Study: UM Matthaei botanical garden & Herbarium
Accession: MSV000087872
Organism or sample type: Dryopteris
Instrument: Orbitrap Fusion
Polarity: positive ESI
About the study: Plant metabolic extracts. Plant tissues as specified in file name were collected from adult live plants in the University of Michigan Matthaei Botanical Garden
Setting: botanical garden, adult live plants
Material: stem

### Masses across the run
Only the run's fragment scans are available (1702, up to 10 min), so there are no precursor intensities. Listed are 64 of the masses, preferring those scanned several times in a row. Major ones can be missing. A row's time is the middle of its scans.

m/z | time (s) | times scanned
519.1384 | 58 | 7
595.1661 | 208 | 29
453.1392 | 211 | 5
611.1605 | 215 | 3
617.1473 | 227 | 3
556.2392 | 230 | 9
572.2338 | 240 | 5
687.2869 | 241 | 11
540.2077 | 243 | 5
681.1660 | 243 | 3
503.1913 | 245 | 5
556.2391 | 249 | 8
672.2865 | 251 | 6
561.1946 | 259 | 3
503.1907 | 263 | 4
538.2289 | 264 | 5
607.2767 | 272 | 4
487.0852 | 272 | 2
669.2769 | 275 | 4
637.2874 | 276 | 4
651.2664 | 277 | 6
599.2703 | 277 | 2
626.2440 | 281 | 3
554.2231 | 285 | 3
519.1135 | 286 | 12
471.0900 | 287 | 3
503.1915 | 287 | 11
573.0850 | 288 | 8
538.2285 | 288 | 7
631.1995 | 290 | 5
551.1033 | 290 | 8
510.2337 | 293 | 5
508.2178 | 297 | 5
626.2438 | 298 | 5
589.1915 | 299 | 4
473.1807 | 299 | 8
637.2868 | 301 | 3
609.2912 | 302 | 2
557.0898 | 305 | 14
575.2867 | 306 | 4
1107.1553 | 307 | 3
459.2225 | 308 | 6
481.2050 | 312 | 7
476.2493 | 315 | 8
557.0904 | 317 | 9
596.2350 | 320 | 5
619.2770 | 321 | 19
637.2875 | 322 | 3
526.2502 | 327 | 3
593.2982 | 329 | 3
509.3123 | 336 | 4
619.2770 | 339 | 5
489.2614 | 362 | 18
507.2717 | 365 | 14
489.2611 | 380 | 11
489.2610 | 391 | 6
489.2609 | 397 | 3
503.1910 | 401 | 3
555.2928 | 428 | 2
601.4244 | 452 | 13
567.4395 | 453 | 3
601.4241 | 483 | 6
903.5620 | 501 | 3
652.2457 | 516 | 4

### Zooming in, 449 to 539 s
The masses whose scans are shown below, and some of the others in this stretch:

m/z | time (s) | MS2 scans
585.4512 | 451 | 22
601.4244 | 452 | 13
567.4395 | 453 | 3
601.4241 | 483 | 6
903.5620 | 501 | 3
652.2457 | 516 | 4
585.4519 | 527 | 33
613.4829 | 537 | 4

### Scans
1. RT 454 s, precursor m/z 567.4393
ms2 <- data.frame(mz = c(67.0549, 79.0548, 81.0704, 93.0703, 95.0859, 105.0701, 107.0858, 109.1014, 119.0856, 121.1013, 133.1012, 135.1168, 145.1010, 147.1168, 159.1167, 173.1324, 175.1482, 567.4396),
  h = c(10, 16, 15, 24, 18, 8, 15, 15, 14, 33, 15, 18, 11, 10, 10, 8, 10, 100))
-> Composition C37H59O4+; not identified further.
Assigned peaks: 67.0549 C5H7+ | 79.0548 C6H7+ | 81.0704 C6H9+ | 93.0703 C7H9+ | 95.0859 C7H11+ | 105.0701 C8H9+ | 107.0858 C8H11+ | 109.1014 C8H13+ | 119.0856 C9H11+ | 121.1013 C9H13+ | 133.1012 C10H13+ | 135.1168 C10H15+ | 145.1010 C11H13+ | 147.1168 C11H15+ | 159.1167 C12H15+ | 173.1324 C13H17+ | 175.1482 C13H19+ | 567.4396 C37H59O4+ precursor

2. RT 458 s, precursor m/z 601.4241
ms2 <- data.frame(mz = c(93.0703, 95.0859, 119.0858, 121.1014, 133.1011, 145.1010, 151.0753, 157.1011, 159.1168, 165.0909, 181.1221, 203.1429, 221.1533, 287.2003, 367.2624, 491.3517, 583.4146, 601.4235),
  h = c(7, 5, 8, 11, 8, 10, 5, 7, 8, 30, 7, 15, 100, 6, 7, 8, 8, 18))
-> Composition C40H57O4+; not identified further. Class: Prenol lipids.
Assigned peaks: 93.0703 C7H9+ | 95.0859 C7H11+ | 119.0858 C9H11+ | 121.1014 C9H13+ | 133.1011 C10H13+ | 145.1010 C11H13+ | 151.0753 C9H11O2+ | 157.1011 C12H13+ | 159.1168 C12H15+ | 165.0909 C10H13O2+ | 181.1221 C11H17O2+ | 203.1429 C14H19O+ | 221.1533 C14H21O2+ | 287.2003 C19H27O2+ | 367.2624 C25H35O2+ | 491.3517 C33H47O3+ (loss of C7H10O) | 583.4146 C40H55O3+ (loss of H2O) | 601.4235 C40H57O4+ precursor

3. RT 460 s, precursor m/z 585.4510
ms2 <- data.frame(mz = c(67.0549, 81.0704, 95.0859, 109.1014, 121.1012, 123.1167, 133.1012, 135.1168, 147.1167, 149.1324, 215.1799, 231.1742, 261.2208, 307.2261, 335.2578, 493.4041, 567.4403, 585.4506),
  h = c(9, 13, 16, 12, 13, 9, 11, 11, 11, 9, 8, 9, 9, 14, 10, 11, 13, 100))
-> Best ion formula, uncertain: C37H61O5+.
Assigned peaks: 67.0549 C5H7+ | 81.0704 C6H9+ | 95.0859 C7H11+ | 109.1014 C8H13+ | 121.1012 C9H13+ | 123.1167 C9H15+ | 133.1012 C10H13+ | 135.1168 C10H15+ | 147.1167 C11H15+ | 149.1324 C11H17+ | 215.1799 C16H23+ | 231.1742 C16H23O+ | 261.2208 C18H29O+ | 307.2261 C19H31O3+ | 335.2578 C21H35O3+ | 493.4041 C34H53O2+ (loss of C3H8O3) | 567.4403 C37H59O4+ (loss of H2O) | 585.4506 C37H61O5+ precursor

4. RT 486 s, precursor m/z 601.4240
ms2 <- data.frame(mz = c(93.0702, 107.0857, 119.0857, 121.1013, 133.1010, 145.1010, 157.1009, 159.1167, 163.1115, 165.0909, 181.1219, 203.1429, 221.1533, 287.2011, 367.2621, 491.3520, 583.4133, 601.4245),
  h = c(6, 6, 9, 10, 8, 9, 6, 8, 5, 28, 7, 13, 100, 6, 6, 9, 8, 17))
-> Composition C40H57O4+; not identified further. Class: Prenol lipids.
Assigned peaks: 93.0702 C7H9+ | 107.0857 C8H11+ | 119.0857 C9H11+ | 121.1013 C9H13+ | 133.1010 C10H13+ | 145.1010 C11H13+ | 157.1009 C12H13+ | 159.1167 C12H15+ | 163.1115 C11H15O+ | 165.0909 C10H13O2+ | 181.1219 C11H17O2+ | 203.1429 C14H19O+ | 221.1533 C14H21O2+ | 287.2011 C19H27O2+ | 367.2621 C25H35O2+ | 491.3520 C33H47O3+ (loss of C7H10O) | 583.4133 C40H55O3+ (loss of H2O) | 601.4245 C40H57O4+ precursor

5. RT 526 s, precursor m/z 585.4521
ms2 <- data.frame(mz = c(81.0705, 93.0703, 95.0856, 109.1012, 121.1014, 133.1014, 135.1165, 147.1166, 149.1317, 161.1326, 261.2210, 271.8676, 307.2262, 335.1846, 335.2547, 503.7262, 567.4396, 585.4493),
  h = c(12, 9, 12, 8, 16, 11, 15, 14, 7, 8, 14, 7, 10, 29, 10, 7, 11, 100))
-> Composition C37H61O5+; not identified further. Class: Glycerolipids.
Assigned peaks: 81.0705 C6H9+ | 93.0703 C7H9+ | 95.0856 C7H11+ | 109.1012 C8H13+ | 121.1014 C9H13+ | 133.1014 C10H13+ | 135.1165 C10H15+ | 147.1166 C11H15+ | 149.1317 C11H17+ | 161.1326 C12H17+ | 261.2210 C18H29O+ | 307.2262 C19H31O3+ | 335.1846 C19H27O5+ | 567.4396 C37H59O4+ (loss of H2O) | 585.4493 C37H61O5+ precursor

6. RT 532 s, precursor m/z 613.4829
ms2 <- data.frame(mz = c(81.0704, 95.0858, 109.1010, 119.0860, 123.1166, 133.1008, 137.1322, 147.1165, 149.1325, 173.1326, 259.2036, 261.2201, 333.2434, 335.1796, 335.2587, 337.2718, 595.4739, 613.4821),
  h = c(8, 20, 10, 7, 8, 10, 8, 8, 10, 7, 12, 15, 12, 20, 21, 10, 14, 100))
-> Likely formula C39H64O5 ([M+H]+, ion C39H65O5+). Class: Glycerolipids.
Assigned peaks: 81.0704 C6H9+ | 95.0858 C7H11+ | 109.1010 C8H13+ | 119.0860 C9H11+ | 123.1166 C9H15+ | 133.1008 C10H13+ | 137.1322 C10H17+ | 147.1165 C11H15+ | 149.1325 C11H17+ | 173.1326 C13H17+ | 333.2434 C21H33O3+ | 335.2587 C21H35O3+ | 595.4739 C39H63O4+ (loss of H2O) | 613.4821 C39H65O5+ precursor

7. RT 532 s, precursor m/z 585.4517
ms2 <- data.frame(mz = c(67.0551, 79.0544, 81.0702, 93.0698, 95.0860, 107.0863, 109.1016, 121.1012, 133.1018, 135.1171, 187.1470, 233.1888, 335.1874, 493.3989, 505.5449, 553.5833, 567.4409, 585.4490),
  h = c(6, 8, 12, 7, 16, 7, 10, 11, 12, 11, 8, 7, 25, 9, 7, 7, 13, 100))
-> Best ion formula, uncertain: C37H61O5+.
Assigned peaks: 67.0551 C5H7+ | 79.0544 C6H7+ | 81.0702 C6H9+ | 93.0698 C7H9+ | 95.0860 C7H11+ | 107.0863 C8H11+ | 109.1016 C8H13+ | 121.1012 C9H13+ | 133.1018 C10H13+ | 135.1171 C10H15+ | 335.1874 C19H27O5+ | 567.4409 C37H59O4+ (loss of H2O) | 585.4490 C37H61O5+ precursor

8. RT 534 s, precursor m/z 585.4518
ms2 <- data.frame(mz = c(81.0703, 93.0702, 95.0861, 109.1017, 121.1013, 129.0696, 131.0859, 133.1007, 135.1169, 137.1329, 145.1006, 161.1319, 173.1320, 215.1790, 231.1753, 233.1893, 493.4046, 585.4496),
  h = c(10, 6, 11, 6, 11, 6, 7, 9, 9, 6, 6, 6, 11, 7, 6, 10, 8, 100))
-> Best ion formula, uncertain: C37H61O5+.
Assigned peaks: 81.0703 C6H9+ | 93.0702 C7H9+ | 95.0861 C7H11+ | 109.1017 C8H13+ | 121.1013 C9H13+ | 129.0696 C10H9+ | 131.0859 C10H11+ | 133.1007 C10H13+ | 135.1169 C10H15+ | 137.1329 C10H17+ | 145.1006 C11H13+ | 161.1319 C12H17+ | 173.1320 C13H17+ | 215.1790 C16H23+ | 231.1753 C16H23O+ | 233.1893 C16H25O+ | 493.4046 C34H53O2+ (loss of C3H8O3) | 585.4496 C37H61O5+ precursor

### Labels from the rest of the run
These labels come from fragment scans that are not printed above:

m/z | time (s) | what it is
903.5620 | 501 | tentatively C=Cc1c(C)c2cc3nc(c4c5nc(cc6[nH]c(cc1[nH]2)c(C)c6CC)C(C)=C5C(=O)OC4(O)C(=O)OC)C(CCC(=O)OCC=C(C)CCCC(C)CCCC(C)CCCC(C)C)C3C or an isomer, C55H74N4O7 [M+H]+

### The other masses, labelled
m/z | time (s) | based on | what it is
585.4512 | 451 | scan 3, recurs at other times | tentatively C37H61O5+ (perhaps background, or a peak's tail)
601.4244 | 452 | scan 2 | C40H57O4+
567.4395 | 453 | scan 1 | C37H59O4+
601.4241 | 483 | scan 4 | C40H57O4+
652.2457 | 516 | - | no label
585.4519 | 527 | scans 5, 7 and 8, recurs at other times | C37H61O5+ (perhaps background, or a peak's tail)
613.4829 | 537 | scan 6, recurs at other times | probably C39H64O5 [M+H]+ (perhaps background, or a peak's tail)